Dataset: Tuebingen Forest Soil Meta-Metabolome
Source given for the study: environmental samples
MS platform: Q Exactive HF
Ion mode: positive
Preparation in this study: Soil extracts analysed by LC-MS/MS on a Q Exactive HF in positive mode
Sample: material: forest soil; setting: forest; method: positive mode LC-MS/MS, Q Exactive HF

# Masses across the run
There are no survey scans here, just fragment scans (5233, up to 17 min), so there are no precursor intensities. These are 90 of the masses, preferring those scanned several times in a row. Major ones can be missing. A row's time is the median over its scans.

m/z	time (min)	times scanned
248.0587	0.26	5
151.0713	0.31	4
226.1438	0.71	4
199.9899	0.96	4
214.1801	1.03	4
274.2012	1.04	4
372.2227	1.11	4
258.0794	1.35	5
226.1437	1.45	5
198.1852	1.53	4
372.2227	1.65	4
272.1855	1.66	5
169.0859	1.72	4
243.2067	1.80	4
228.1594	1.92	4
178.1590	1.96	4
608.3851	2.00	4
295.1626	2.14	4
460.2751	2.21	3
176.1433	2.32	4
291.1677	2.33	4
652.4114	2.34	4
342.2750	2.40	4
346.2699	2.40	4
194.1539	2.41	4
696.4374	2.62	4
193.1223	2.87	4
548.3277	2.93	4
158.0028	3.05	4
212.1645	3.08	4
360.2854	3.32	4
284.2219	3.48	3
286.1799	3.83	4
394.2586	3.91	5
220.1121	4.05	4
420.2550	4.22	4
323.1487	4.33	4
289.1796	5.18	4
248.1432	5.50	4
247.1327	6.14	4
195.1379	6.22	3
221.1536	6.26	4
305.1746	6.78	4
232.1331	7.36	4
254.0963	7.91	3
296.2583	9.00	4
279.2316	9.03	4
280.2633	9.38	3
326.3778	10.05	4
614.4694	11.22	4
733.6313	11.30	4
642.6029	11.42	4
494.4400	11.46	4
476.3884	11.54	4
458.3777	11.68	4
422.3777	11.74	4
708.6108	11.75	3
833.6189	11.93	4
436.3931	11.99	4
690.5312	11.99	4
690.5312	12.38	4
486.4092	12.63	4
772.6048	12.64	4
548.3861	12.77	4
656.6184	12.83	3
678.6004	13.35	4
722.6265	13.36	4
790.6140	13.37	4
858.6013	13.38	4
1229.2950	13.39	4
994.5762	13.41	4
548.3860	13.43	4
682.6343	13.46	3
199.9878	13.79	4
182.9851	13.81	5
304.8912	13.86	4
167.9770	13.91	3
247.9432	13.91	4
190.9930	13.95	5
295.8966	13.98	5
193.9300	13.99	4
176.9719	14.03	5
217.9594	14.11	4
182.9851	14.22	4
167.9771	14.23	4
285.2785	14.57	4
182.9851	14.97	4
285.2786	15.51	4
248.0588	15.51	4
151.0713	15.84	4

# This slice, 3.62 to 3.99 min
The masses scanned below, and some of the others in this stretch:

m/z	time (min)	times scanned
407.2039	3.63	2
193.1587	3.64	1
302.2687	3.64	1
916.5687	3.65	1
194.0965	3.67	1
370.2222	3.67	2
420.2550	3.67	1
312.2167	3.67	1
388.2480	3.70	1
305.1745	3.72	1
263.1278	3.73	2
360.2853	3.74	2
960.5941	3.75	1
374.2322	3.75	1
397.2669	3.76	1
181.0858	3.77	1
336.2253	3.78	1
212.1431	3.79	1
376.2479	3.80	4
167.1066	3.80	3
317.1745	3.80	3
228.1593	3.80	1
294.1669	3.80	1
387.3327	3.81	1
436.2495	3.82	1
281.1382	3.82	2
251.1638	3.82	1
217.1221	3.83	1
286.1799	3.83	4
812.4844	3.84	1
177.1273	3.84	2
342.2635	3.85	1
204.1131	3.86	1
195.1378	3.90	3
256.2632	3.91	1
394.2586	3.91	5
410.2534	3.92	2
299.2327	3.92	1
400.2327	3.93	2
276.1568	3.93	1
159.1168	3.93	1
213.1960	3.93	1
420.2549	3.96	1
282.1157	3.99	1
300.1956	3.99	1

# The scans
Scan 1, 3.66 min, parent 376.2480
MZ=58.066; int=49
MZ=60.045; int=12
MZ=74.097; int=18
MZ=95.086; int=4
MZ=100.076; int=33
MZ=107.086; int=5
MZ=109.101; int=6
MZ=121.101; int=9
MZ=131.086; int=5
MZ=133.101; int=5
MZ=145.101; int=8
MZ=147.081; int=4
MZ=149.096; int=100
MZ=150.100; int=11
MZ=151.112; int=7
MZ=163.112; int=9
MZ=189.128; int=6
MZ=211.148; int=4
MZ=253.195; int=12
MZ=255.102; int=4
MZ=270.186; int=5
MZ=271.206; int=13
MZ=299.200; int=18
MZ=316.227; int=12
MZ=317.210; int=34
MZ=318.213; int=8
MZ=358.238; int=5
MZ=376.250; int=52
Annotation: Ion formula C22H34NO4+; adduct and structure open.
Peak formulas, by exact mass:
m/z 58.066 C3H8N+
m/z 60.045 C2H6NO+
m/z 74.097 C4H12N+
m/z 95.086 C7H11+
m/z 100.076 C5H10NO+
m/z 107.086 C8H11+
m/z 109.101 C8H13+
m/z 149.096 C10H13O+
m/z 151.112 C10H15O+
m/z 163.112 C11H15O+
m/z 189.128 C13H17O+ (loss of C9H17NO3)
m/z 211.148 C16H19+ (loss of C6H15NO4)
m/z 253.195 C19H25+ (loss of C3H9NO4)
m/z 270.186 C18H24NO+ (loss of C4H10O3)
m/z 271.206 C19H27O+ (loss of C3H7NO3)
m/z 299.200 C20H27O2+ (loss of C2H7NO2)
m/z 316.227 C20H30NO2+ (loss of C2H4O2)
m/z 358.238 C22H32NO3+ (loss of H2O)
m/z 376.250 C22H34NO4+ (precursor)

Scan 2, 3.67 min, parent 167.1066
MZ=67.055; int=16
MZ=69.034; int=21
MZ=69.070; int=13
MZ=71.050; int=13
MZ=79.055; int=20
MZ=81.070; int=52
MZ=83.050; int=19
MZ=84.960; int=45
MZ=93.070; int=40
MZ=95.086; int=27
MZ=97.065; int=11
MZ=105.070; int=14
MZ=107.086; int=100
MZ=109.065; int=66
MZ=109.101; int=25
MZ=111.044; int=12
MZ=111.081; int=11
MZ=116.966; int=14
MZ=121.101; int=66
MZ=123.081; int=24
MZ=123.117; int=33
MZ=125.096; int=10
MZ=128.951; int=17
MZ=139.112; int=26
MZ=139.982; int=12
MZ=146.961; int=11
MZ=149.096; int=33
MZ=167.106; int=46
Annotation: Ion formula C10H15O2+; adduct and structure open.
Peak formulas, by exact mass:
m/z 67.055 C5H7+ (loss of C5H8O2)
m/z 69.034 C4H5O+ (loss of C6H10O)
m/z 69.070 C5H9+ (loss of C5H6O2)
m/z 71.050 C4H7O+ (loss of C6H8O)
m/z 79.055 C6H7+ (loss of C4H8O2)
m/z 81.070 C6H9+ (loss of C4H6O2)
m/z 83.050 C5H7O+ (loss of C5H8O)
m/z 93.070 C7H9+ (loss of C3H6O2)
m/z 95.086 C7H11+ (loss of C3H4O2)
m/z 97.065 C6H9O+ (loss of C4H6O)
m/z 105.070 C8H9+ (loss of C2H6O2)
m/z 107.086 C8H11+ (loss of C2H4O2)
m/z 109.065 C7H9O+ (loss of C3H6O)
m/z 109.101 C8H13+ (loss of C2H2O2)
m/z 111.044 C6H7O2+ (loss of C4H8)
m/z 111.081 C7H11O+ (loss of C3H4O)
m/z 123.081 C8H11O+ (loss of C2H4O)
m/z 123.117 C9H15+ (loss of CO2)
m/z 125.096 C8H13O+ (loss of C2H2O)
m/z 139.112 C9H15O+ (loss of CO)
m/z 149.096 C10H13O+ (loss of H2O)
m/z 167.106 C10H15O2+ (precursor)

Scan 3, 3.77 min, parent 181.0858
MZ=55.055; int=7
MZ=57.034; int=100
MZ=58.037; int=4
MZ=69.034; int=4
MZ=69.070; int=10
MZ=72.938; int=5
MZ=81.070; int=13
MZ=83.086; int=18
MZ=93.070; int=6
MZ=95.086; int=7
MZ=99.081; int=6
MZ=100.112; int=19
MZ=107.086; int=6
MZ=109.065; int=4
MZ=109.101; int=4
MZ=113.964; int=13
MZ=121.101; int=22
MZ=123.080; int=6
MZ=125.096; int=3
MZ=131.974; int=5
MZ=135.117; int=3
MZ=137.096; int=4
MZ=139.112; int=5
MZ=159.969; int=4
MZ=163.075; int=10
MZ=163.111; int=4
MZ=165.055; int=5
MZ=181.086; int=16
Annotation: Likely formula C10H12O3 ([M+H]+, ion C10H13O3+).
Peak formulas, by exact mass:
m/z 55.055 C4H7+ (loss of C6H6O3)
m/z 57.034 C3H5O+ (loss of C7H8O2)
m/z 69.034 C4H5O+ (loss of C6H8O2)
m/z 69.070 C5H9+ (loss of C5H4O3)
m/z 81.070 C6H9+ (loss of C4H4O3)
m/z 83.086 C6H11+ (loss of C4H2O3)
m/z 93.070 C7H9+ (loss of C3H4O3)
m/z 95.086 C7H11+ (loss of C3H2O3)
m/z 99.081 C6H11O+ (loss of C4H2O2)
m/z 107.086 C8H11+ (loss of C2H2O3)
m/z 123.080 C8H11O+ (loss of C2H2O2)
m/z 137.096 C9H13O+ (loss of CO2)
m/z 163.075 C10H11O2+ (loss of H2O)
m/z 165.055 C9H9O3+ (loss of CH4)
m/z 181.086 C10H13O3+ (precursor)

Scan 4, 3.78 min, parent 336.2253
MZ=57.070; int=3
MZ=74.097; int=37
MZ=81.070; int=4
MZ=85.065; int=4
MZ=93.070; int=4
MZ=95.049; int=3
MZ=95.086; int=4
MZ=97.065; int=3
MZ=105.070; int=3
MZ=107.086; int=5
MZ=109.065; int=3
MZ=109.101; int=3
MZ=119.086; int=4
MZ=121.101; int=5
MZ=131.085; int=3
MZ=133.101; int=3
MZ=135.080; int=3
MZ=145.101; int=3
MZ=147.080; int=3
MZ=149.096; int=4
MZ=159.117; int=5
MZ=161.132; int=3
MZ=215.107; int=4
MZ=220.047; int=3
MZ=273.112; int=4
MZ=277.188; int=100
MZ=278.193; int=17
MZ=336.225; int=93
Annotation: Low-mass fragments fit 107.086 C8H11+, 74.097 C4H12N+. Formula: undetermined. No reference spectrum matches.

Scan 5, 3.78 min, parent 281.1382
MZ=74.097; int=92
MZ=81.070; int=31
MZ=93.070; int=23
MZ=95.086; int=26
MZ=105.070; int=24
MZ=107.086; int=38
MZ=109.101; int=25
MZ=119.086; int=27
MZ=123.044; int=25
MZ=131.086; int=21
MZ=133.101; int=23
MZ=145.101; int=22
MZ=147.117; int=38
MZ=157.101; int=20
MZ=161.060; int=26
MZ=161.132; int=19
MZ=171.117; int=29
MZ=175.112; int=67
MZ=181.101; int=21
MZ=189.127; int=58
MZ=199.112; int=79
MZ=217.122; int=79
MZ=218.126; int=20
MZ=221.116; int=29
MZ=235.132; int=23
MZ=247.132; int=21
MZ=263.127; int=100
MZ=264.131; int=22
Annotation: Likely formula C15H20O5 ([M+H]+, ion C15H21O5+).
Peak formulas, by exact mass:
m/z 81.070 C6H9+
m/z 93.070 C7H9+ (loss of C8H12O5)
m/z 95.086 C7H11+ (loss of C8H10O5)
m/z 105.070 C8H9+ (loss of C7H12O5)
m/z 107.086 C8H11+ (loss of C7H10O5)
m/z 109.101 C8H13+ (loss of C7H8O5)
m/z 119.086 C9H11+ (loss of C6H10O5)
m/z 123.044 C7H7O2+ (loss of C8H14O3)
m/z 157.101 C12H13+ (loss of C3H8O5)
m/z 161.060 C10H9O2+ (loss of C5H12O3)
m/z 161.132 C12H17+ (loss of C3H4O5)
m/z 171.117 C13H15+ (loss of C2H6O5)
m/z 175.112 C12H15O+ (loss of C3H6O4)
m/z 181.101 C14H13+
m/z 189.127 C13H17O+ (loss of C2H4O4)
m/z 199.112 C14H15O+
m/z 217.122 C14H17O2+ (loss of CH2O2 + H2O)
m/z 263.127 C15H19O4+ (loss of H2O)

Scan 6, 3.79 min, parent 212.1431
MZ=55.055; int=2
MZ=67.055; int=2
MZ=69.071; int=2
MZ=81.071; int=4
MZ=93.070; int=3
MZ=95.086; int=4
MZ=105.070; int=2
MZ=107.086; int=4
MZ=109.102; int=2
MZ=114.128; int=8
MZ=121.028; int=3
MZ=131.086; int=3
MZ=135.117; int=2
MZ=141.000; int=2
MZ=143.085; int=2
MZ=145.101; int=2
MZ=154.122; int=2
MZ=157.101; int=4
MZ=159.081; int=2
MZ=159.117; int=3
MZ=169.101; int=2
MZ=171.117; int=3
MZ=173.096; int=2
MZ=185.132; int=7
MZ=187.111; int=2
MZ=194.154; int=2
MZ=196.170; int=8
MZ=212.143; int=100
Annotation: Ion formula probably C15H18N+.
Peak formulas, by exact mass:
m/z 55.055 C4H7+ (loss of C11H11N)
m/z 67.055 C5H7+ (loss of C10H11N)
m/z 69.071 C5H9+ (loss of C10H9N)
m/z 81.071 C6H9+ (loss of C9H9N)
m/z 93.070 C7H9+ (loss of C8H9N)
m/z 95.086 C7H11+ (loss of C8H7N)
m/z 105.070 C8H9+ (loss of C7H9N)
m/z 107.086 C8H11+ (loss of C7H7N)
m/z 109.102 C8H13+ (loss of C7H5N)
m/z 135.117 C10H15+ (loss of C5H3N)
m/z 143.085 C11H11+ (loss of C4H7N)
m/z 157.101 C12H13+ (loss of C3H5N)
m/z 169.101 C13H13+ (loss of C2H5N)
m/z 171.117 C13H15+ (loss of C2H3N)
m/z 185.132 C14H17+ (loss of HCN)
m/z 212.143 C15H18N+ (precursor)

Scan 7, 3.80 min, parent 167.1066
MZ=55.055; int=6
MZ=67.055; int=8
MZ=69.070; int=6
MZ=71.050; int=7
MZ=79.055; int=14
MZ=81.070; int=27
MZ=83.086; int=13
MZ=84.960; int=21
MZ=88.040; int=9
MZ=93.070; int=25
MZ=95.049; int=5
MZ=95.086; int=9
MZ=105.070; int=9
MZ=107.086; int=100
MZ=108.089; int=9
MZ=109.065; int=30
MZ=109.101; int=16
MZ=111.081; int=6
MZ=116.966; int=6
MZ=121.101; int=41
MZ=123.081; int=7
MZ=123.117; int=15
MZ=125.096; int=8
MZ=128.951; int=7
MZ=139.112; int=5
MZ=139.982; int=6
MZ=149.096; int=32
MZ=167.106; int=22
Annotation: Ion formula C10H15O2+; adduct and structure open.
Peak formulas, by exact mass:
m/z 55.055 C4H7+ (loss of C6H8O2)
m/z 67.055 C5H7+ (loss of C5H8O2)
m/z 69.070 C5H9+ (loss of C5H6O2)
m/z 71.050 C4H7O+ (loss of C6H8O)
m/z 79.055 C6H7+ (loss of C4H8O2)
m/z 81.070 C6H9+ (loss of C4H6O2)
m/z 83.086 C6H11+ (loss of C4H4O2)
m/z 93.070 C7H9+ (loss of C3H6O2)
m/z 95.049 C6H7O+ (loss of C4H8O)
m/z 95.086 C7H11+ (loss of C3H4O2)
m/z 105.070 C8H9+ (loss of C2H6O2)
m/z 107.086 C8H11+ (loss of C2H4O2)
m/z 109.065 C7H9O+ (loss of C3H6O)
m/z 109.101 C8H13+ (loss of C2H2O2)
m/z 111.081 C7H11O+ (loss of C3H4O)
m/z 123.081 C8H11O+ (loss of C2H4O)
m/z 123.117 C9H15+ (loss of CO2)
m/z 125.096 C8H13O+ (loss of C2H2O)
m/z 139.112 C9H15O+ (loss of CO)
m/z 149.096 C10H13O+ (loss of H2O)
m/z 167.106 C10H15O2+ (precursor)

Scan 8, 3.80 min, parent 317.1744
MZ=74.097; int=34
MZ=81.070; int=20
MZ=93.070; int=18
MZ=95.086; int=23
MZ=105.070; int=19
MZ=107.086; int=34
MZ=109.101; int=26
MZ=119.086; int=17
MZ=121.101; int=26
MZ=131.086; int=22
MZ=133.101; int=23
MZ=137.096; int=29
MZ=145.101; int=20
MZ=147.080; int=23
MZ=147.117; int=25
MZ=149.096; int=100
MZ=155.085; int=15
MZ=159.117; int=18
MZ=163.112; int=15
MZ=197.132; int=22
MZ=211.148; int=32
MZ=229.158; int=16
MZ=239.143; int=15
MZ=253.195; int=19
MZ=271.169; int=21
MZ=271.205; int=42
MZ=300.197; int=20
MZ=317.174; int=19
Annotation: Ion formula C19H25O4+; adduct and structure open.
Peak formulas, by exact mass:
m/z 81.070 C6H9+
m/z 93.070 C7H9+
m/z 95.086 C7H11+
m/z 105.070 C8H9+
m/z 107.086 C8H11+
m/z 109.101 C8H13+
m/z 119.086 C9H11+ (loss of C10H14O4)
m/z 137.096 C9H13O+ (loss of C10H12O3)
m/z 147.080 C10H11O+ (loss of C9H14O3)
m/z 149.096 C10H13O+ (loss of C9H12O3)
m/z 155.085 C12H11+ (loss of C7H14O4)
m/z 163.112 C11H15O+ (loss of C8H10O3)
m/z 197.132 C15H17+ (loss of C4H8O4)
m/z 211.148 C16H19+ (loss of C3H6O4)
m/z 229.158 C16H21O+ (loss of C3H4O3)
m/z 239.143 C17H19O+ (loss of C2H6O3)
m/z 271.169 C18H23O2+ (loss of CH2O2)
m/z 317.174 C19H25O4+ (precursor)

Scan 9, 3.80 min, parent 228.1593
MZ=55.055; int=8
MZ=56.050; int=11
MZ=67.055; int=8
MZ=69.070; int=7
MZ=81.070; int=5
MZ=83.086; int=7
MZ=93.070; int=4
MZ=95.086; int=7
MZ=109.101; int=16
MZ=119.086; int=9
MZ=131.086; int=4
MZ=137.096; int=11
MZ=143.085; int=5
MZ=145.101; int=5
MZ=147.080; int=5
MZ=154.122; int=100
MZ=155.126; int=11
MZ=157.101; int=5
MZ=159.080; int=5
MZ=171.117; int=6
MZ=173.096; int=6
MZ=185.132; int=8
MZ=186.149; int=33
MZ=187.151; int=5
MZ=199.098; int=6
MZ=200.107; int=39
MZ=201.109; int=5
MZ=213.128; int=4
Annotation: Likely formula C12H21NO3 ([M+H]+, ion C12H22NO3+).
Peak formulas, by exact mass:
m/z 55.055 C4H7+ (loss of C8H15NO3)
m/z 56.050 C3H6N+ (loss of C9H16O3)
m/z 67.055 C5H7+ (loss of C7H15NO3)
m/z 69.070 C5H9+ (loss of C7H13NO3)
m/z 81.070 C6H9+ (loss of C6H13NO3)
m/z 83.086 C6H11+ (loss of C6H11NO3)
m/z 93.070 C7H9+ (loss of C5H13NO3)
m/z 95.086 C7H11+ (loss of C5H11NO3)
m/z 109.101 C8H13+ (loss of C4H9NO3)
m/z 119.086 C9H11+
m/z 137.096 C9H13O+ (loss of C3H9NO2)
m/z 143.085 C11H11+
m/z 147.080 C10H11O+
m/z 154.122 C9H16NO+ (loss of C3H6O2)
m/z 157.101 C12H13+
m/z 186.149 C10H20NO2+ (loss of C2H2O)

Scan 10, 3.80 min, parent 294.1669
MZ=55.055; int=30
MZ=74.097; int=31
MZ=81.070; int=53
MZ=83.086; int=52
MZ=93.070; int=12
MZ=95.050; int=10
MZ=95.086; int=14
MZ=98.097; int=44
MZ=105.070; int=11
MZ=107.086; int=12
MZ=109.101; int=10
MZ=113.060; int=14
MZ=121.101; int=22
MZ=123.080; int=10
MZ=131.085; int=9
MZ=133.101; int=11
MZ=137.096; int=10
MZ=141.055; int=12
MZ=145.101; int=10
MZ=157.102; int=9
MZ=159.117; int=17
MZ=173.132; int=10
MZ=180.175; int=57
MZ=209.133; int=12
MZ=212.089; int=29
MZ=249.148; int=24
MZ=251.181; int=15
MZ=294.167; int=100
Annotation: Low-mass fragments fit 141.055 C7H9O3+, 137.096 C9H13O+, 123.080 C8H11O+, 113.060 C6H9O2+, 109.101 C8H13+, 107.086 C8H11+, 98.097 C6H12N+, 95.086 C7H11+, 95.050 C6H7O+, 93.070 C7H9+, 83.086 C6H11+, 81.070 C6H9+, 74.097 C4H12N+. Formula: undetermined. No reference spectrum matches.

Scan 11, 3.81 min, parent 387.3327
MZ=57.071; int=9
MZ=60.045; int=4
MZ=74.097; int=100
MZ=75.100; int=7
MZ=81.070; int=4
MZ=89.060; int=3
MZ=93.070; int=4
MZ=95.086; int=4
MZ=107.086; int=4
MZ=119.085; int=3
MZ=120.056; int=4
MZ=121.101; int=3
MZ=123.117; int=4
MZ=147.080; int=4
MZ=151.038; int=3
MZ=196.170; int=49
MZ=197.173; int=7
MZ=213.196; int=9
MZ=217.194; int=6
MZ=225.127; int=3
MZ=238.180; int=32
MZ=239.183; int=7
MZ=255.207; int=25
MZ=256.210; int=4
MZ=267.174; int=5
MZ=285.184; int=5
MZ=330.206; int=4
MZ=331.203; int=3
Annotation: Low-mass fragments fit 74.097 C4H12N+. Ranked ion formulas (unconfirmed): C20H43N4O3+ 0.27. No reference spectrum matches.

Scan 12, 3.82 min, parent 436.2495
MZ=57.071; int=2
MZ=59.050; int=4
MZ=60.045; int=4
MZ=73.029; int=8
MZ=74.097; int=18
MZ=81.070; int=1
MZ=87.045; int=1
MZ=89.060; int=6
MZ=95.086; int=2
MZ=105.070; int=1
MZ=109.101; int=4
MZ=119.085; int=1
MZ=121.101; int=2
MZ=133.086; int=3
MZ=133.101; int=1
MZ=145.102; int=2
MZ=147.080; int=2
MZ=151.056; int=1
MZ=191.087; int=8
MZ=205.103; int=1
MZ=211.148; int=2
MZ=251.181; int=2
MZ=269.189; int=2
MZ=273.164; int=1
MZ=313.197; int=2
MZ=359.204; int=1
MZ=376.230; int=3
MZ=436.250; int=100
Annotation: Losses from the precursor: C2H4O2 to 376.230. Low-mass fragments fit 147.080 C10H11O+, 119.085 C9H11+, 109.101 C8H13+, 105.070 C8H9+, 95.086 C7H11+, 89.060 C4H9O2+, 87.045 C4H7O2+, 81.070 C6H9+, 74.097 C4H12N+. Formula: undetermined. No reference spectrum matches.

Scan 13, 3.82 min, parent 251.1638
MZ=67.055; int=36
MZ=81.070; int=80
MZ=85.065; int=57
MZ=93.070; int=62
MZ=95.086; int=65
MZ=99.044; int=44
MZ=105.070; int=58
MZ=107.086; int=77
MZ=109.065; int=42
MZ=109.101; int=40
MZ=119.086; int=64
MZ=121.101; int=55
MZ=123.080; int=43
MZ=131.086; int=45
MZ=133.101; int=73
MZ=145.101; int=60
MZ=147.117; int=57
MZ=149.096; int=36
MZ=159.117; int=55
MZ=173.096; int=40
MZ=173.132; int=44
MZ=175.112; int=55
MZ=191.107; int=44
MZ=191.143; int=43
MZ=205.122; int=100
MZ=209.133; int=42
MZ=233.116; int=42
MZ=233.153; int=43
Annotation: Ion formula C15H23O3+; adduct and structure open.
Peak formulas, by exact mass:
m/z 67.055 C5H7+ (loss of C10H16O3)
m/z 81.070 C6H9+ (loss of C9H14O3)
m/z 85.065 C5H9O+ (loss of C10H14O2)
m/z 93.070 C7H9+ (loss of C8H14O3)
m/z 95.086 C7H11+ (loss of C8H12O3)
m/z 99.044 C5H7O2+ (loss of C10H16O)
m/z 105.070 C8H9+ (loss of C7H14O3)
m/z 107.086 C8H11+ (loss of C7H12O3)
m/z 109.065 C7H9O+ (loss of C8H14O2)
m/z 109.101 C8H13+ (loss of C7H10O3)
m/z 119.086 C9H11+ (loss of C6H12O3)
m/z 123.080 C8H11O+ (loss of C7H12O2)
m/z 149.096 C10H13O+ (loss of C5H10O2)
m/z 173.096 C12H13O+
m/z 173.132 C13H17+ (loss of C2H6O3)
m/z 175.112 C12H15O+ (loss of C3H8O2)
m/z 191.107 C12H15O2+ (loss of C3H8O)
m/z 191.143 C13H19O+ (loss of C2H4O2)
m/z 205.122 C13H17O2+ (loss of C2H6O)

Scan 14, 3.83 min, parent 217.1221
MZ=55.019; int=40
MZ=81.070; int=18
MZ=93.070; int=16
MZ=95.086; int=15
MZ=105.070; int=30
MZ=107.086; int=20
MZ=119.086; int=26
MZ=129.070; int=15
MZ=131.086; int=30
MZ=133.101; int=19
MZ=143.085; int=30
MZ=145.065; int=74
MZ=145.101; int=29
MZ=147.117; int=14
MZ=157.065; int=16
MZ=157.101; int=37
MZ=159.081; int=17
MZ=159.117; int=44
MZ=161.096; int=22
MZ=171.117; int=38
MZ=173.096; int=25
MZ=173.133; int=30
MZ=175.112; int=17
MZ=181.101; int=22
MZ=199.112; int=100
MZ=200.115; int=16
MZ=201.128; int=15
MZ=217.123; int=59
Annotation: Ion formula C14H17O2+; adduct and structure open.
Peak formulas, by exact mass:
m/z 55.019 C3H3O+ (loss of C11H14O)
m/z 81.070 C6H9+ (loss of C8H8O2)
m/z 93.070 C7H9+ (loss of C7H8O2)
m/z 95.086 C7H11+ (loss of C7H6O2)
m/z 105.070 C8H9+ (loss of C6H8O2)
m/z 107.086 C8H11+ (loss of C6H6O2)
m/z 119.086 C9H11+ (loss of C5H6O2)
m/z 129.070 C10H9+ (loss of C4H8O2)
m/z 143.085 C11H11+ (loss of C3H6O2)
m/z 145.065 C10H9O+ (loss of C4H8O)
m/z 157.065 C11H9O+ (loss of C3H8O)
m/z 157.101 C12H13+ (loss of C2H4O2)
m/z 159.081 C11H11O+ (loss of C3H6O)
m/z 161.096 C11H13O+ (loss of C3H4O)
m/z 171.117 C13H15+ (loss of CH2O2)
m/z 173.096 C12H13O+ (loss of C2H4O)
m/z 173.133 C13H17+ (loss of CO2)
m/z 175.112 C12H15O+ (loss of C2H2O)
m/z 181.101 C14H13+ (loss of 2 H2O)
m/z 199.112 C14H15O+ (loss of H2O)
m/z 217.123 C14H17O2+ (precursor)

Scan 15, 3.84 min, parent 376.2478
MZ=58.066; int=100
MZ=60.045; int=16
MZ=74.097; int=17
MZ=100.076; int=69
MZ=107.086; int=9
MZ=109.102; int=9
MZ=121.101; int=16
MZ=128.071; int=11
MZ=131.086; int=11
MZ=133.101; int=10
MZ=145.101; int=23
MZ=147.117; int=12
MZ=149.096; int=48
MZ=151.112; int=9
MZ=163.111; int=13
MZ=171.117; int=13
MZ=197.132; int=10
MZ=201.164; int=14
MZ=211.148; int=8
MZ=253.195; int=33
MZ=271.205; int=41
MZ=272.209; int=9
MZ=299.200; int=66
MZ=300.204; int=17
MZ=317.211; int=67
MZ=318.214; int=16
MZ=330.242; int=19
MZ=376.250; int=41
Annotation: Ion formula C22H34NO4+; adduct and structure open. Likely class: Prenol lipids.
Peak formulas, by exact mass:
m/z 58.066 C3H8N+
m/z 60.045 C2H6NO+
m/z 74.097 C4H12N+
m/z 100.076 C5H10NO+
m/z 107.086 C8H11+
m/z 109.102 C8H13+
m/z 128.071 C6H10NO2+
m/z 149.096 C10H13O+
m/z 151.112 C10H15O+
m/z 163.111 C11H15O+
m/z 171.117 C13H15+
m/z 197.132 C15H17+ (loss of C7H17NO4)
m/z 201.164 C15H21+ (loss of C7H13NO4)
m/z 211.148 C16H19+ (loss of C6H15NO4)
m/z 253.195 C19H25+ (loss of C3H9NO4)
m/z 271.205 C19H27O+ (loss of C3H7NO3)
m/z 299.200 C20H27O2+ (loss of C2H7NO2)
m/z 317.211 C20H29O3+ (loss of C2H5NO)
m/z 330.242 C21H32NO2+ (loss of CH2O2)
m/z 376.250 C22H34NO4+ (precursor)

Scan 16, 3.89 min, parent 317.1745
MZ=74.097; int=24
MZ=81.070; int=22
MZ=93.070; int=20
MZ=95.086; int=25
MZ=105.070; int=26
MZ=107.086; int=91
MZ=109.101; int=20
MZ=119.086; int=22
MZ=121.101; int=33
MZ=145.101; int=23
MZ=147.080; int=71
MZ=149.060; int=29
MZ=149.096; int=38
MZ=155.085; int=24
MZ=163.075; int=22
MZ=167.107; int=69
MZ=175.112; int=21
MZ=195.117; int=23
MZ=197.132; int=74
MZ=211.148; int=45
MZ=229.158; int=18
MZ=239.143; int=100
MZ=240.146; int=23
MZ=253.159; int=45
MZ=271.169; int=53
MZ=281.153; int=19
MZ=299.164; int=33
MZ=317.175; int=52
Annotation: Likely formula C19H24O4 ([M+H]+, ion C19H25O4+).
Peak formulas, by exact mass:
m/z 81.070 C6H9+
m/z 93.070 C7H9+
m/z 95.086 C7H11+
m/z 105.070 C8H9+
m/z 107.086 C8H11+
m/z 109.101 C8H13+
m/z 119.086 C9H11+ (loss of C10H14O4)
m/z 147.080 C10H11O+ (loss of C9H14O3)
m/z 149.060 C9H9O2+ (loss of C10H16O2)
m/z 149.096 C10H13O+ (loss of C9H12O3)
m/z 155.085 C12H11+ (loss of C7H14O4)
m/z 163.075 C10H11O2+ (loss of C9H14O2)
m/z 167.107 C10H15O2+ (loss of C9H10O2)
m/z 175.112 C12H15O+ (loss of C7H10O3)
m/z 195.117 C15H15+ (loss of C4H10O4)
m/z 197.132 C15H17+ (loss of C4H8O4)
m/z 211.148 C16H19+ (loss of C3H6O4)
m/z 229.158 C16H21O+ (loss of C3H4O3)
m/z 239.143 C17H19O+ (loss of C2H6O3)
m/z 253.159 C18H21O+ (loss of CH2O2 + H2O)
m/z 271.169 C18H23O2+ (loss of CH2O2)
m/z 281.153 C19H21O2+ (loss of 2 H2O)
m/z 299.164 C19H23O3+ (loss of H2O)
m/z 317.175 C19H25O4+ (precursor)
Candidates for C19H24O4 [M+H]+, with the chance of each:
CC1=C2C=C3CCC4C(C)(C)OC(=O)CC4(C)C3CC2OC1=O 0.07
CC(=O)c1ccc2c(c1)C(O)CC1C(C)(C(=O)O)CCCC21C 0.04
none of these 0.89

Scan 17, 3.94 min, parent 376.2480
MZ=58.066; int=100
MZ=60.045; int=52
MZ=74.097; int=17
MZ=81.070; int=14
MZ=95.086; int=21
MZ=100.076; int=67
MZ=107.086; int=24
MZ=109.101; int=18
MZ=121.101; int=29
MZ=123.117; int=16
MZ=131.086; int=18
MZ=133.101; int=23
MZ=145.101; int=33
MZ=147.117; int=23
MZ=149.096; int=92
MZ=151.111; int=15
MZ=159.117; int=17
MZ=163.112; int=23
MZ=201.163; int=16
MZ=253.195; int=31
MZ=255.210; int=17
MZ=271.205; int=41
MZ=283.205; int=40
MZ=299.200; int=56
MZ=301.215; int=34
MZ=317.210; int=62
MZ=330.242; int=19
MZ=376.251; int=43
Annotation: Ion formula C22H34NO4+; adduct and structure open. Likely class: Prenol lipids.
Peak formulas, by exact mass:
m/z 58.066 C3H8N+
m/z 60.045 C2H6NO+
m/z 74.097 C4H12N+
m/z 81.070 C6H9+
m/z 95.086 C7H11+
m/z 100.076 C5H10NO+
m/z 107.086 C8H11+
m/z 109.101 C8H13+
m/z 123.117 C9H15+
m/z 149.096 C10H13O+
m/z 151.111 C10H15O+
m/z 163.112 C11H15O+
m/z 201.163 C15H21+ (loss of C7H13NO4)
m/z 253.195 C19H25+ (loss of C3H9NO4)
m/z 283.205 C20H27O+ (loss of C2H7NO3)
m/z 299.200 C20H27O2+ (loss of C2H7NO2)
m/z 376.251 C22H34NO4+ (precursor)

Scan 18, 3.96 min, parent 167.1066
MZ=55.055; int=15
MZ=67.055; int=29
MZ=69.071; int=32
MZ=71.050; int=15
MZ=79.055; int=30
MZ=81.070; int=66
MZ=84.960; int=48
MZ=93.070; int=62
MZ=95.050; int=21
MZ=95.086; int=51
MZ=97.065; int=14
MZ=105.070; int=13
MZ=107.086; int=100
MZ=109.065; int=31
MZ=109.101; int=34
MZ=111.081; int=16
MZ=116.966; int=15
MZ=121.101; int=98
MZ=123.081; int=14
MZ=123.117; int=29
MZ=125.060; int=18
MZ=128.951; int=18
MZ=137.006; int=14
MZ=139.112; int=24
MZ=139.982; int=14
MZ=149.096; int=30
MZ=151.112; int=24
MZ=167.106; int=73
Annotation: Ion formula C10H15O2+; adduct and structure open.
Peak formulas, by exact mass:
m/z 55.055 C4H7+ (loss of C6H8O2)
m/z 67.055 C5H7+ (loss of C5H8O2)
m/z 69.071 C5H9+ (loss of C5H6O2)
m/z 71.050 C4H7O+ (loss of C6H8O)
m/z 79.055 C6H7+ (loss of C4H8O2)
m/z 81.070 C6H9+ (loss of C4H6O2)
m/z 93.070 C7H9+ (loss of C3H6O2)
m/z 95.050 C6H7O+ (loss of C4H8O)
m/z 95.086 C7H11+ (loss of C3H4O2)
m/z 97.065 C6H9O+ (loss of C4H6O)
m/z 105.070 C8H9+ (loss of C2H6O2)
m/z 107.086 C8H11+ (loss of C2H4O2)
m/z 109.065 C7H9O+ (loss of C3H6O)
m/z 109.101 C8H13+ (loss of C2H2O2)
m/z 111.081 C7H11O+ (loss of C3H4O)
m/z 123.081 C8H11O+ (loss of C2H4O)
m/z 123.117 C9H15+ (loss of CO2)
m/z 125.060 C7H9O2+ (loss of C3H6)
m/z 139.112 C9H15O+ (loss of CO)
m/z 149.096 C10H13O+ (loss of H2O)
m/z 167.106 C10H15O2+ (precursor)

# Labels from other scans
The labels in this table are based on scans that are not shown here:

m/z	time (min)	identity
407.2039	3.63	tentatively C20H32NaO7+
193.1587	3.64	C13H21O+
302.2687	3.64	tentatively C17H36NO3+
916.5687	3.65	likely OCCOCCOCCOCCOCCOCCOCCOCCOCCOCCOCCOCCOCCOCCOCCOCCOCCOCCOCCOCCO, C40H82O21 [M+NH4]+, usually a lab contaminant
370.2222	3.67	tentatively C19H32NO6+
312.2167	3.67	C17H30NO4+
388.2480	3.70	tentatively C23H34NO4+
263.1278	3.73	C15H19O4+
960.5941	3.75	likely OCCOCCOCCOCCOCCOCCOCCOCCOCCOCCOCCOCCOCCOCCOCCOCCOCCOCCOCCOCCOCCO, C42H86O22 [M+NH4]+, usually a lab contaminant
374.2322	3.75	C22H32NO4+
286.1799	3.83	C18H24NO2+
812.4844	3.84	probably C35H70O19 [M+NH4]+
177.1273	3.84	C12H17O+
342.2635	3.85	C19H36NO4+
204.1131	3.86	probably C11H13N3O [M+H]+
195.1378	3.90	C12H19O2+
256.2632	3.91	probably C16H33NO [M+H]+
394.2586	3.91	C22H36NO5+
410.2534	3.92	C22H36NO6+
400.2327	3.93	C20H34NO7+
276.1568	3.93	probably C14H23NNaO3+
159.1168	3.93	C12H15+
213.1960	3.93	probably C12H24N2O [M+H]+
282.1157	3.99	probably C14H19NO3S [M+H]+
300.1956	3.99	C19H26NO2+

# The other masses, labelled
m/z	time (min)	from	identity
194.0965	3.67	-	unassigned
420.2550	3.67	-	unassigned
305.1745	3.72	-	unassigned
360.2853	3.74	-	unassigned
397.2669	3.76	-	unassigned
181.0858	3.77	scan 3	probably C10H12O3 [M+H]+
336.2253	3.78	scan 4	unassigned
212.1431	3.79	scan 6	tentatively C15H18N+
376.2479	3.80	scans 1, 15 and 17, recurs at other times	C22H34NO4+ (perhaps background, or a peak's tail)
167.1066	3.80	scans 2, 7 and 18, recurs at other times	C10H15O2+ (perhaps background, or a peak's tail)
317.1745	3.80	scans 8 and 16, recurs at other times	probably C19H24O4 [M+H]+ (perhaps background, or a peak's tail)
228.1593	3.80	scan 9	probably C12H21NO3 [M+H]+
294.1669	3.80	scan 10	unassigned
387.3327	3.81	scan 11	unassigned
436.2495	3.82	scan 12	unassigned
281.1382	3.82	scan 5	probably C15H20O5 [M+H]+
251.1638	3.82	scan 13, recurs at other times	C15H23O3+ (perhaps background, or a peak's tail)
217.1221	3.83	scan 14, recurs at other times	C14H17O2+ (perhaps background, or a peak's tail)
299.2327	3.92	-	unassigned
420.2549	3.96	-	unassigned